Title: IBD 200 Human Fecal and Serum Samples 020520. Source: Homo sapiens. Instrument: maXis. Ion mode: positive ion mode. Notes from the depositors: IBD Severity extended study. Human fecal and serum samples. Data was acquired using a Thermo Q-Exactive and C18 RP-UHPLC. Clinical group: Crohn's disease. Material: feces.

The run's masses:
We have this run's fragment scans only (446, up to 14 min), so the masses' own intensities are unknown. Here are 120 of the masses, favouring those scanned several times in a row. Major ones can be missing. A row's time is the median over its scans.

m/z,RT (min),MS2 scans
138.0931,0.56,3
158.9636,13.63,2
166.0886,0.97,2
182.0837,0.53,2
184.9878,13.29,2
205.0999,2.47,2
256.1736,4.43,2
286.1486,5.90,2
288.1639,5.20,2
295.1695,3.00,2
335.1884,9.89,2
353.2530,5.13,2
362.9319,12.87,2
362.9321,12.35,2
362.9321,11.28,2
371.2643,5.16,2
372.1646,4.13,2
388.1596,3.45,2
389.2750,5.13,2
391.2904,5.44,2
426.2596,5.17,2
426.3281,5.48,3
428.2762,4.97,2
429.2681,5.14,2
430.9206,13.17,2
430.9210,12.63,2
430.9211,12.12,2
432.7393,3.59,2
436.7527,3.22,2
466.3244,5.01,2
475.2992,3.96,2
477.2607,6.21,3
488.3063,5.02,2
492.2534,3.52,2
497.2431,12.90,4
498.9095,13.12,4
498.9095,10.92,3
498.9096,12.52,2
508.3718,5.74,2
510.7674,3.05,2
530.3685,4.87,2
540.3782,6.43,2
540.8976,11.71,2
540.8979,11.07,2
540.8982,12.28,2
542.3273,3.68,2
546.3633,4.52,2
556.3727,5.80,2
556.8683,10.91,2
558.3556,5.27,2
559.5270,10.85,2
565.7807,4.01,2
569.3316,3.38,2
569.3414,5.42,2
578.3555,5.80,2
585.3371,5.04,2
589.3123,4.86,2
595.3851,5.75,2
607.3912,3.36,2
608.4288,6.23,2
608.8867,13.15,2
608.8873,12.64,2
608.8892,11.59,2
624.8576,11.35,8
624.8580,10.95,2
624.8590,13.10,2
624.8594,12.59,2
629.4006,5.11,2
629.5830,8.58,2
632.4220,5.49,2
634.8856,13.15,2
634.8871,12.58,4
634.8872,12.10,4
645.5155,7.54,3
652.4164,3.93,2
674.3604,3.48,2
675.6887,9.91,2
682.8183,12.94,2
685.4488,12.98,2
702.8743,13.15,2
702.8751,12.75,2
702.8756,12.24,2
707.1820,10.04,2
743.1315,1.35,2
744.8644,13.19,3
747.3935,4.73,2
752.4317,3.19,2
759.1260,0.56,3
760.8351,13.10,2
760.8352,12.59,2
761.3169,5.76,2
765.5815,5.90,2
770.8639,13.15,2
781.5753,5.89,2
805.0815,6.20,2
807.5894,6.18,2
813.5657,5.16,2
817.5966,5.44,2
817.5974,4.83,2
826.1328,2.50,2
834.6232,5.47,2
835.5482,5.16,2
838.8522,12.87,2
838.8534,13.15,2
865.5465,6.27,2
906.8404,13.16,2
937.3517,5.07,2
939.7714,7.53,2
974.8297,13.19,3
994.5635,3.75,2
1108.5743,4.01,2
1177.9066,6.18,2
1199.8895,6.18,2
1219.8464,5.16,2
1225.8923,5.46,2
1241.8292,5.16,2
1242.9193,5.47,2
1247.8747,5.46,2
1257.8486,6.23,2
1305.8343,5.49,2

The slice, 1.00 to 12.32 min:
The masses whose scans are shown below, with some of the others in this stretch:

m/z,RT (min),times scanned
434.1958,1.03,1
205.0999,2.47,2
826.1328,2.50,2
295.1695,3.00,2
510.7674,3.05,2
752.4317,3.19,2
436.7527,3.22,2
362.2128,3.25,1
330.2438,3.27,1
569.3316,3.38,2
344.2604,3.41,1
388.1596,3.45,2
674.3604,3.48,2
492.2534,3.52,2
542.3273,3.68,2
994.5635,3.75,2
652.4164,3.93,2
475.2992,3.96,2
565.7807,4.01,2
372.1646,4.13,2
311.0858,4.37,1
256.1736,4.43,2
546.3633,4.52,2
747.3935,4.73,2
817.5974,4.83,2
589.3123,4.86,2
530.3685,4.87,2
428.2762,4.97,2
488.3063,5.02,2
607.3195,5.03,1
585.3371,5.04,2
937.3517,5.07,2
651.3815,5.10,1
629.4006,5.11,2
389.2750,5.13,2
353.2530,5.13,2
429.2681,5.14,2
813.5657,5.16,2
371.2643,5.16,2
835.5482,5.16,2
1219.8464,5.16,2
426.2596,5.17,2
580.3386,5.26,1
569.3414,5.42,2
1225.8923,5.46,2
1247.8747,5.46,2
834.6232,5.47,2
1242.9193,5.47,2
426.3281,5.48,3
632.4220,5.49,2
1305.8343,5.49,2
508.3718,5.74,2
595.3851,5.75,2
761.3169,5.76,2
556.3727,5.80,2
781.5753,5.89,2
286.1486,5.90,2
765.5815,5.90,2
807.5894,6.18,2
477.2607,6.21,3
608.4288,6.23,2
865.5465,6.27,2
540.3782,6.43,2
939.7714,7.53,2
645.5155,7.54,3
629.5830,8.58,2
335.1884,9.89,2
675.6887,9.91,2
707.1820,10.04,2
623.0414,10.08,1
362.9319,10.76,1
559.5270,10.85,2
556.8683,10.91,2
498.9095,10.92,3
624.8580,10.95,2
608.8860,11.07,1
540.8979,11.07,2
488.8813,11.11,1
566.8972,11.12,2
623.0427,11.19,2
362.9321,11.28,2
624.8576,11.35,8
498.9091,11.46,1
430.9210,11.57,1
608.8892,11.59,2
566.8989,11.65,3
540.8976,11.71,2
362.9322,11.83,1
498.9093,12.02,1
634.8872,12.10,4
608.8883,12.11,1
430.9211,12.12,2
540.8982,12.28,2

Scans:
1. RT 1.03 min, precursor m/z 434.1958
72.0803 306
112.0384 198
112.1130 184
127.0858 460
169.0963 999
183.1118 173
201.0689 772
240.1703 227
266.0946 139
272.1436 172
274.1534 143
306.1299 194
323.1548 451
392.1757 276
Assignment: Likely formula C17H31N5O4S2 ([M+H]+, ion C17H32N5O4S2+). Estimated probability 0.84. Likely class: Carboxylic acids and derivatives.
Annotated peaks: 72.0803 = C4H10N+; 112.0384 = C5H6NO2+; 112.1130 = C7H14N+; 127.0858 = C6H11N2O+; 169.0963 = C8H13N2O2+; 183.1118 = C9H15N2O2+; 240.1703 = C12H22N3O2+; 272.1436 = C12H22N3O2S+; 392.1757 = C15H30N5O3S2+ (loss of C2H2O)

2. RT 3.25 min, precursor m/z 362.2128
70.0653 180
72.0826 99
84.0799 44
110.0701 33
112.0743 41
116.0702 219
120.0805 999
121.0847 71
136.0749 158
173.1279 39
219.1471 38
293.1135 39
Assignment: Tentatively Phe-Val-Pro, CC(C)C(NC(=O)C(N)Cc1ccccc1)C(=O)N1CCCC1C(=O)O or a related isomer (C19H27N3O4, [M+H]+). Estimated probability 0.53. Likely class: Carboxylic acids and derivatives.
Annotated peaks: 70.0653 = C4H8N+; 72.0826 = C4H10N+; 84.0799 = C5H10N+; 112.0743 = C6H10NO+; 116.0702 = C5H10NO2+; 120.0805 = C8H10N+; 136.0749 = C8H10NO+

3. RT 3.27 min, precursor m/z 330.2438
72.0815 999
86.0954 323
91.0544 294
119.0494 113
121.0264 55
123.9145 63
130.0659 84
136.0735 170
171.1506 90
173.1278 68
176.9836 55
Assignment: Likely formula C21H31NO2 ([M+H]+, ion C21H32NO2+). Estimated probability 0.70.
Structure candidates for C21H31NO2 [M+H]+, most likely first: Bornaprine, CCN(CC)CCCOC(=O)C1(c2ccccc2)CC2CCC1C2: 46%; something else: 54%
Annotated peaks: 72.0815 = C4H10N+; 86.0954 = C5H12N+; 91.0544 = C7H7+; 119.0494 = C8H7O+; 130.0659 = C9H8N+

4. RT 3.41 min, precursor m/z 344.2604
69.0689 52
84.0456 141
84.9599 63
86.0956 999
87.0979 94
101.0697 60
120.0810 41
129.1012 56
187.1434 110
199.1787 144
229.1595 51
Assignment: Best ion formula, uncertain: C22H34NO2+. Estimated probability 0.50.
Annotated peaks: 69.0689 = C5H9+; 84.0456 = C4H6NO+; 86.0956 = C5H12N+; 120.0810 = C8H10N+; 229.1595 = C16H21O+

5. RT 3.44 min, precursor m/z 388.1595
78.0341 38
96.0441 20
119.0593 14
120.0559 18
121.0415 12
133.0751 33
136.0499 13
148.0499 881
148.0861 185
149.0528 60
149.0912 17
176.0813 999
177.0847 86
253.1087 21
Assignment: Tentatively 4'-hydroxytrazodone, O=c1n(CCCN2CCN(c3ccc(O)c(Cl)c3)CC2)nc2ccccn12 (C19H22ClN5O2, [M+H]+). Estimated probability 0.63. Likely class: Diazinanes.
Structure candidates for C19H22ClN5O2 [M+H]+, most likely first: 4'-hydroxytrazodone, O=c1n(CCCN2CCN(c3ccc(O)c(Cl)c3)CC2)nc2ccccn12: 63%; O=c1n(CCC[N+]2([O-])CCN(c3cccc(Cl)c3)CC2)nc2ccccn12: 4%; something else: 33%
Annotated peaks: 148.0499 = C7H6N3O+; 148.0861 = C8H10N3+; 176.0813 = C9H10N3O+

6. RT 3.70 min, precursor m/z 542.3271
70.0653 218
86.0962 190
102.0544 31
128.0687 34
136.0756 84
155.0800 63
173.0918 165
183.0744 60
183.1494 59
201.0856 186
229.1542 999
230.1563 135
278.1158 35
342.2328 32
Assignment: Likely formula C25H43N5O8 ([M+H]+, ion C25H44N5O8+). Estimated probability 0.79.
Annotated peaks: 70.0653 = C4H8N+; 86.0962 = C5H12N+; 136.0756 = C8H10NO+; 173.0918 = C7H13N2O3+; 183.1494 = C10H19N2O+; 201.0856 = C8H13N2O4+; 229.1542 = C11H21N2O3+

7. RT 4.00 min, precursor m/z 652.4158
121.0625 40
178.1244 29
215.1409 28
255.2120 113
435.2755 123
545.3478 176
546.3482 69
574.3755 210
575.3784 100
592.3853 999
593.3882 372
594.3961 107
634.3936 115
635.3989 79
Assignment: Likely formula C35H57NO10 ([M+H]+, ion C35H58NO10+). Estimated probability 0.86.
Structure candidates for C35H57NO10 [M+H]+, most likely first: CC(=O)OC1CC(CO)CNC12OC1CC3C4CCC5CC(OC6OC(CO)C(O)C(O)C6O)CCC5(C)C4CCC3(C)C1C2C (in silico): 21%; something else: 79%
Annotated peaks: 255.2120 = C19H27+; 435.2755 = C25H39O6+; 545.3478 = C32H49O7+; 574.3755 = C33H52NO7+ (loss of C2H6O3); 592.3853 = C33H54NO8+ (loss of C2H4O2); 594.3961 = C33H56NO8+ (loss of C2H2O2); 634.3936 = C35H56NO9+ (loss of H2O)

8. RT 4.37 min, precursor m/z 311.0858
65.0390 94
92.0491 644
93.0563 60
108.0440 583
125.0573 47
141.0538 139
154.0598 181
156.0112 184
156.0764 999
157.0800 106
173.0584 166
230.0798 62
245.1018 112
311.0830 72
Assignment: [M+H]+ of C12H14N4O4S, probably Sulfadimethoxine, COc1cc(NS(=O)(=O)c2ccc(N)cc2)nc(OC)n1. Estimated probability 0.77. Likely class: Benzene and substituted derivatives.
Structure candidates for C12H14N4O4S [M+H]+, most likely first: Sulfadimethoxine, COc1cc(NS(=O)(=O)c2ccc(N)cc2)nc(OC)n1: 77%; sulphamoprine, COc1cc(OC)nc(NS(=O)(=O)c2ccc(N)cc2)n1: 9%; Sulfadoxine, COc1ncnc(NS(=O)(=O)c2ccc(N)cc2)c1OC: 5%; something else: 9%
Annotated peaks: 65.0390 = C5H5+; 92.0491 = C6H6N+ from *c1ccc(N)cc1; 93.0563 = C3H9O3+; 108.0440 = C6H6NO+; 125.0573 = C2H9N2O4+; 141.0538 = C7H9O3+; 154.0598 = C6H8N3O2+ from *Nc1cc(OC)nc(OC)n1; 156.0112 = C6H6NO2S+ from *S(=O)(=O)c1ccc(N)cc1; 156.0764 = C6H10N3O2+ from *Nc1cc(OC)nc(OC)n1; 245.1018 = C12H13N4O2+ (loss of H2O2S); 311.0830 = C12H15N4O4S+ precursor

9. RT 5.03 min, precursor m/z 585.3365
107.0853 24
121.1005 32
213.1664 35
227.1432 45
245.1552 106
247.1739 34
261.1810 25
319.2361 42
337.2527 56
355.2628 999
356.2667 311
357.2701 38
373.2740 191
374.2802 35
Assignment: Likely Cholic acid glucuronide, CC(CCC(=O)O)C1CCC2C3C(O)CC4CC(OC5OC(C(=O)O)C(O)C(O)C5O)CCC4(C)C3CC(O)C12C or a close isomer (C30H48O11, [M+H]+). Estimated probability 0.72. Likely class: Steroids and steroid derivatives.
Annotated peaks: 227.1432 = C16H19O+; 245.1552 = C16H21O2+; 355.2628 = C24H35O2+; 373.2740 = C24H37O3+

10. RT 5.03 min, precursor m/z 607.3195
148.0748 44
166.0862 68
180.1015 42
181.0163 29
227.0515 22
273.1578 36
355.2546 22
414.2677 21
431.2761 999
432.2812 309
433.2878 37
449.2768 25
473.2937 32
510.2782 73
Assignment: Elutes with scan 9, and the two masses fit one molecule, C30H48O11, as [M+H]+ there and [M+Na]+ here. Going by this scan only: Best ion formula, uncertain: C33H43N4O7+. This scan alone may not settle the call.

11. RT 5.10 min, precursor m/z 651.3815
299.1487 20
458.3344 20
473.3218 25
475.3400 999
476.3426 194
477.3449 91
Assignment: Best ion formula, uncertain: C32H56N2NaO10+. Another ion of the same compound would help confirm this. Estimated probability 0.82.

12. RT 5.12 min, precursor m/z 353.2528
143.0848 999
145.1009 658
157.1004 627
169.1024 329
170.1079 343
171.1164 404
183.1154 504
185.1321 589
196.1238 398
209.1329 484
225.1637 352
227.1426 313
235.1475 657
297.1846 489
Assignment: Best ion formula, uncertain: C24H33O2+. Estimated probability 0.79.
Annotated peaks: 143.0848 = C11H11+; 145.1009 = C11H13+; 157.1004 = C12H13+; 169.1024 = C13H13+; 171.1164 = C13H15+; 183.1154 = C14H15+; 185.1321 = C14H17+; 209.1329 = C16H17+; 225.1637 = C17H21+; 227.1426 = C16H19O+; 235.1475 = C18H19+; 297.1846 = C20H25O2+ (loss of C4H8)

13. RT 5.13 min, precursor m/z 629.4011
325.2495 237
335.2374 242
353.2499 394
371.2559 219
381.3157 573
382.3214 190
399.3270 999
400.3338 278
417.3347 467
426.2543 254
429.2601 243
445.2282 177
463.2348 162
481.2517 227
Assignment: Likely formula C32H53NO10 ([M+NH4]+, ion C32H57N2O10+). Estimated probability 0.77. Likely class: Steroids and steroid derivatives. This scan alone may not settle the call.
Annotated peaks: 335.2374 = C24H31O+; 353.2499 = C17H37O7+; 371.2559 = C19H35N2O5+; 399.3270 = C27H43O2+; 429.2601 = C21H37N2O7+

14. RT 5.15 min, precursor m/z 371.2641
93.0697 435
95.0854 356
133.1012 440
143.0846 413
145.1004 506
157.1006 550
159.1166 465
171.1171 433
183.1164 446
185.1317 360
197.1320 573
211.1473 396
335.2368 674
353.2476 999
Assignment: Best ion formula, uncertain: C24H35O3+. Estimated probability 0.71.
Structure candidates for C24H38O5 [M+H-2H2O]+, most likely first: 7-Ketodeoxycholic acid, CC(CCC(=O)O)C1CCC2C3C(=O)CC4CC(O)CCC4(C)C3CC(O)C12C: 12%; something else: 88%
Annotated peaks: 93.0697 = C7H9+; 95.0854 = C7H11+; 133.1012 = C10H13+; 143.0846 = C11H11+; 145.1004 = C11H13+; 157.1006 = C12H13+; 159.1166 = C12H15+; 171.1171 = C13H15+; 183.1164 = C14H15+; 185.1317 = C14H17+; 197.1320 = C15H17+; 211.1473 = C16H19+; 335.2368 = C24H31O+ (loss of 2 H2O); 353.2476 = C24H33O2+ (loss of H2O)

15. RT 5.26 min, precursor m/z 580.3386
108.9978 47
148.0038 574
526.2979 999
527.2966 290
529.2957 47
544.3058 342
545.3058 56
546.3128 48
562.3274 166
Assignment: Best ion formula, uncertain: C33H46N3O6+. Another ion of the same compound would help confirm this. Estimated probability 0.72.
Annotated peaks: 545.3058 = C33H41N2O5+ (loss of H2O + NH3); 562.3274 = C33H44N3O5+ (loss of H2O)

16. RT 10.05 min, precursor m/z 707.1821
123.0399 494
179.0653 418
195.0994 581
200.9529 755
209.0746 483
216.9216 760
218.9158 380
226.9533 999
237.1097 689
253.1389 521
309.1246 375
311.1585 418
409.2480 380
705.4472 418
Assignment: Composition C30H36NaO18+; not identified further. Another ion of the same compound would help confirm this. Estimated probability 0.90.
Annotated peaks: 123.0399 = C5H8NaO2+; 253.1389 = C12H22NaO4+; 311.1585 = C18H24NaO3+

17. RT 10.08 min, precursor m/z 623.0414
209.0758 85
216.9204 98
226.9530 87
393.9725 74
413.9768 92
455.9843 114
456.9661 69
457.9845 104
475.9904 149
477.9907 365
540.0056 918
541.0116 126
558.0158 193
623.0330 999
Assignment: Likely inorganic or metal-containing ion. This scan alone may not settle the call. Estimated probability 0.64.

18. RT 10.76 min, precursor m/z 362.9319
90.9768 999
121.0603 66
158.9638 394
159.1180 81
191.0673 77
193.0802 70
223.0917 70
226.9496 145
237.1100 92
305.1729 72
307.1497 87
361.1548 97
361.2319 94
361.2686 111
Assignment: Likely inorganic or metal-containing ion. Estimated probability 0.80.

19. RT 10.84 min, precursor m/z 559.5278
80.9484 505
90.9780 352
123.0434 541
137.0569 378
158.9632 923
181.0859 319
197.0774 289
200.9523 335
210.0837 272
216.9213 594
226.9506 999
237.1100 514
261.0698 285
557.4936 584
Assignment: Likely inorganic or metal-containing ion. This scan alone may not settle the call. Estimated probability 0.73.

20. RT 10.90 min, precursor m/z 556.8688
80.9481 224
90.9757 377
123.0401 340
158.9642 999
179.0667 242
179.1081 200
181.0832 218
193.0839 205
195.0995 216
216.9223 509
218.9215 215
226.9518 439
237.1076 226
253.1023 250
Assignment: Likely inorganic or metal-containing ion. This scan alone may not settle the call. Estimated probability 0.68.

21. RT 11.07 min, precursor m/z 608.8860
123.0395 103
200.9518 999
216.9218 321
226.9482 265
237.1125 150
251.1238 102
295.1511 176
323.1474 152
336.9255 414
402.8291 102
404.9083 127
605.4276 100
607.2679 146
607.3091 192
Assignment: Likely inorganic or metal-containing ion. This scan alone may not settle the call. Estimated probability 0.78.

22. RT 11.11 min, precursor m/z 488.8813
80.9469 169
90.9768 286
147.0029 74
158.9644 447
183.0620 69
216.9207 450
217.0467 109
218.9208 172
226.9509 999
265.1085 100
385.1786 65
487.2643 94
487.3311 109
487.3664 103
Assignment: Likely inorganic or metal-containing ion. Estimated probability 0.80.

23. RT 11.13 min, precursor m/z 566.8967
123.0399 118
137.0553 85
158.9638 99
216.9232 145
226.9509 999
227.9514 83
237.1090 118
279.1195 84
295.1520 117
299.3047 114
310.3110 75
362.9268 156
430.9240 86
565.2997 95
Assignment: Likely inorganic or metal-containing ion. This scan alone may not settle the call. Estimated probability 0.68.

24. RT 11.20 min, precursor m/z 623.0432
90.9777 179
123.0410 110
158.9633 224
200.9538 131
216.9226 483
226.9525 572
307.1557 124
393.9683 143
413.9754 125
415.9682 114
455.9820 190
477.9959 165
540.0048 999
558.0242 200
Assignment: Likely inorganic or metal-containing ion. This scan alone may not settle the call. Estimated probability 0.70.

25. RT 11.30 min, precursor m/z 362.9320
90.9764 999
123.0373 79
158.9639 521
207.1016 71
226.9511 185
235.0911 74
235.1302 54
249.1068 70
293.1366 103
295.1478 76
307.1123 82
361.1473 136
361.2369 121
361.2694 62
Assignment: Likely inorganic or metal-containing ion. Estimated probability 0.80.

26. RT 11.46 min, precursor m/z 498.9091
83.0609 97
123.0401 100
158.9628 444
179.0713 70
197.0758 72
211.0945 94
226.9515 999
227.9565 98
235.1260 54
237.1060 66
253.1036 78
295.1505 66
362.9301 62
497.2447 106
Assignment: Likely inorganic or metal-containing ion. This scan alone may not settle the call. Estimated probability 0.66.

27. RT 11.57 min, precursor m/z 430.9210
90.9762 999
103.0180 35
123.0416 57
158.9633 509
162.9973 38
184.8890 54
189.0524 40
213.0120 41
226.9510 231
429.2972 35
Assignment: Likely inorganic or metal-containing ion. Estimated probability 0.80.

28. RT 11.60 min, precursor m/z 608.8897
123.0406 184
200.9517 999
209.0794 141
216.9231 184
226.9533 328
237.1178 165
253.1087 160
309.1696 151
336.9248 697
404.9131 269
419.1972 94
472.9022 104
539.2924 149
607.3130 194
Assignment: Likely inorganic or metal-containing ion. This scan alone may not settle the call. Estimated probability 0.76.

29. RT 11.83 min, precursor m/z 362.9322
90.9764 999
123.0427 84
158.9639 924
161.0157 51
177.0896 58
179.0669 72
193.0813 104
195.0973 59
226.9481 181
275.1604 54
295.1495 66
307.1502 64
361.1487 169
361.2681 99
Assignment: Likely inorganic or metal-containing ion. Estimated probability 0.80.

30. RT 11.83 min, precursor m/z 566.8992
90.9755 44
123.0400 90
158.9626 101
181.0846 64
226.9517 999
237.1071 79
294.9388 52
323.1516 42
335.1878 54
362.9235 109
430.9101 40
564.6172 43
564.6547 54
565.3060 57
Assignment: Likely inorganic or metal-containing ion. This scan alone may not settle the call. Estimated probability 0.54.

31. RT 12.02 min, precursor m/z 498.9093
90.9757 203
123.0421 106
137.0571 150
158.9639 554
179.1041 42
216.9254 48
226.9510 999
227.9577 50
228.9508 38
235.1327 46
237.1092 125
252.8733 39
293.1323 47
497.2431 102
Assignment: Likely inorganic or metal-containing ion. This scan alone may not settle the call. Estimated probability 0.61.

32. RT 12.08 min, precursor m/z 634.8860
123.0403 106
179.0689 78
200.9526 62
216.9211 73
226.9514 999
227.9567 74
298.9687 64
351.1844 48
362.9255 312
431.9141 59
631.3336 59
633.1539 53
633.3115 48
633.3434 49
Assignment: Likely inorganic or metal-containing ion. This scan alone may not settle the call. Estimated probability 0.78.

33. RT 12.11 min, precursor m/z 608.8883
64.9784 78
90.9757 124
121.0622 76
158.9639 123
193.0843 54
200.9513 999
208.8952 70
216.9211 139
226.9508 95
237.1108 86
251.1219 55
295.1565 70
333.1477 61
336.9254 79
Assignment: Likely inorganic or metal-containing ion. This scan alone may not settle the call. Estimated probability 0.78.

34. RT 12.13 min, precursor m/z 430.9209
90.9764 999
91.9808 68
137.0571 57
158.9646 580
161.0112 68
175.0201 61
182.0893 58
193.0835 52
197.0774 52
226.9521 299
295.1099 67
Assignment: Reads as salt cluster ion (C6H6O12Na7+). Estimated probability 0.84.

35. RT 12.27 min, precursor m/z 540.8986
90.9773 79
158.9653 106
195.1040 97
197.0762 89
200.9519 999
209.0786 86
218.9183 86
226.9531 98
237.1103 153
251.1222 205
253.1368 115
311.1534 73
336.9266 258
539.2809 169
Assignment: Likely inorganic or metal-containing ion. This scan alone may not settle the call. Estimated probability 0.75.

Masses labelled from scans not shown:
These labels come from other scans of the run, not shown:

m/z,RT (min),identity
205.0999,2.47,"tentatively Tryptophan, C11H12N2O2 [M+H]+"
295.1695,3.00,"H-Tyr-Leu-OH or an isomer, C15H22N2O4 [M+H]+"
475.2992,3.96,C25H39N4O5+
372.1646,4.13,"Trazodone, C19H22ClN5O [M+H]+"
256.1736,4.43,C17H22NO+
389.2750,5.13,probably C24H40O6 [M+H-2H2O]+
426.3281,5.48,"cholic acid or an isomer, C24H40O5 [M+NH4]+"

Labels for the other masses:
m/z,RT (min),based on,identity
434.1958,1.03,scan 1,probably C17H31N5O4S2 [M+H]+
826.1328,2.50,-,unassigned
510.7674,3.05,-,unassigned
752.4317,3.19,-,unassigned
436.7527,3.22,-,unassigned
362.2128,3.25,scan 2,"tentatively Phe-Val-Pro or an isomer, C19H27N3O4 [M+H]+"
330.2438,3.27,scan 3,probably C21H31NO2 [M+H]+
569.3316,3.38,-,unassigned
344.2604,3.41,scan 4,tentatively C22H34NO2+
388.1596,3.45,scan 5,"tentatively 4'-hydroxytrazodone, C19H22ClN5O2 [M+H]+"
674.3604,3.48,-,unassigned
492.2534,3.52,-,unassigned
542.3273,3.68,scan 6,probably C25H43N5O8 [M+H]+
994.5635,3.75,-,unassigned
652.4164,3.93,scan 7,probably C35H57NO10 [M+H]+
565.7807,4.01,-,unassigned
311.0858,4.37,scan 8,"likely Sulfadimethoxine, C12H14N4O4S [M+H]+, often an added standard"
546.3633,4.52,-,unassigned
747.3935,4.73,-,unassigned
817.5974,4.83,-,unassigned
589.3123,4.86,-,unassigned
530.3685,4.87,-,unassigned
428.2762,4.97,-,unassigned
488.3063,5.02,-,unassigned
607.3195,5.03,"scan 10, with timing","tentatively C33H43N4O7+, though it may just be [M+Na]+ of the molecule that gives 585.3371 (likely Cholic acid glucuronide or an isomer)"
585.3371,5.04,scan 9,"likely Cholic acid glucuronide or an isomer, C30H48O11 [M+H]+"
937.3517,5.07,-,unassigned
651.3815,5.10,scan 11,tentatively C32H56N2NaO10+
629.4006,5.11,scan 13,probably C32H53NO10 [M+NH4]+
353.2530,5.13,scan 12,tentatively C24H33O2+
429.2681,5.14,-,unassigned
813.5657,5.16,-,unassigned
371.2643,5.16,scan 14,tentatively C24H35O3+
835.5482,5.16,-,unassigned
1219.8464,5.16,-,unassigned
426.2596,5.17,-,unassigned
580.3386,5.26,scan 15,tentatively C33H46N3O6+
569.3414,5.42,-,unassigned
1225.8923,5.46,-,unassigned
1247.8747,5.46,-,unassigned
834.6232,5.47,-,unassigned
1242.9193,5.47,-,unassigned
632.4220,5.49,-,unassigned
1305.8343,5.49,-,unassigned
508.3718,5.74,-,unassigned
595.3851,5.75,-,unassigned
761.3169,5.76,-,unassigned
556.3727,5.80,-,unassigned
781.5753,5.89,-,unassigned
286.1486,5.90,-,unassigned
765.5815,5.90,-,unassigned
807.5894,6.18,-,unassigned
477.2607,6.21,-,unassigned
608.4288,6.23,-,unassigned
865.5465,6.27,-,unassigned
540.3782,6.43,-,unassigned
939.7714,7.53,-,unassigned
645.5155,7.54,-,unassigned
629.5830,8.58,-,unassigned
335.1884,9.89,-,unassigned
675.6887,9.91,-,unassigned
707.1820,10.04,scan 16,probably C30H36NaO18+
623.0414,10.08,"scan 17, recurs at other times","probably an inorganic or metal-containing ion (perhaps background, or a peak's tail)"
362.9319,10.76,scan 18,probably an inorganic or metal-containing ion
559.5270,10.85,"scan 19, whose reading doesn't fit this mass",unassigned
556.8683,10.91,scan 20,probably an inorganic or metal-containing ion
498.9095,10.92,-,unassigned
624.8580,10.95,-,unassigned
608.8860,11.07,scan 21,probably an inorganic or metal-containing ion
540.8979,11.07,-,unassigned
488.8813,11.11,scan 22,probably an inorganic or metal-containing ion
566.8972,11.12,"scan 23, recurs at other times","probably an inorganic or metal-containing ion (perhaps background, or a peak's tail)"
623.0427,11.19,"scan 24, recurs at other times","probably an inorganic or metal-containing ion (perhaps background, or a peak's tail)"
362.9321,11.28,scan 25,probably an inorganic or metal-containing ion
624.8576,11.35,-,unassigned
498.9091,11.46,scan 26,probably an inorganic or metal-containing ion
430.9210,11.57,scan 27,probably an inorganic or metal-containing ion
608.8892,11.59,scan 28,probably an inorganic or metal-containing ion
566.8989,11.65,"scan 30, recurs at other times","probably an inorganic or metal-containing ion (perhaps background, or a peak's tail)"
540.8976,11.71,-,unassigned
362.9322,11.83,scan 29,probably an inorganic or metal-containing ion
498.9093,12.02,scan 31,probably an inorganic or metal-containing ion
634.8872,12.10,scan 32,probably an inorganic or metal-containing ion
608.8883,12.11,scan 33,probably an inorganic or metal-containing ion
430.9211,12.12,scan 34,probably a salt cluster ion
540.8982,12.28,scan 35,probably an inorganic or metal-containing ion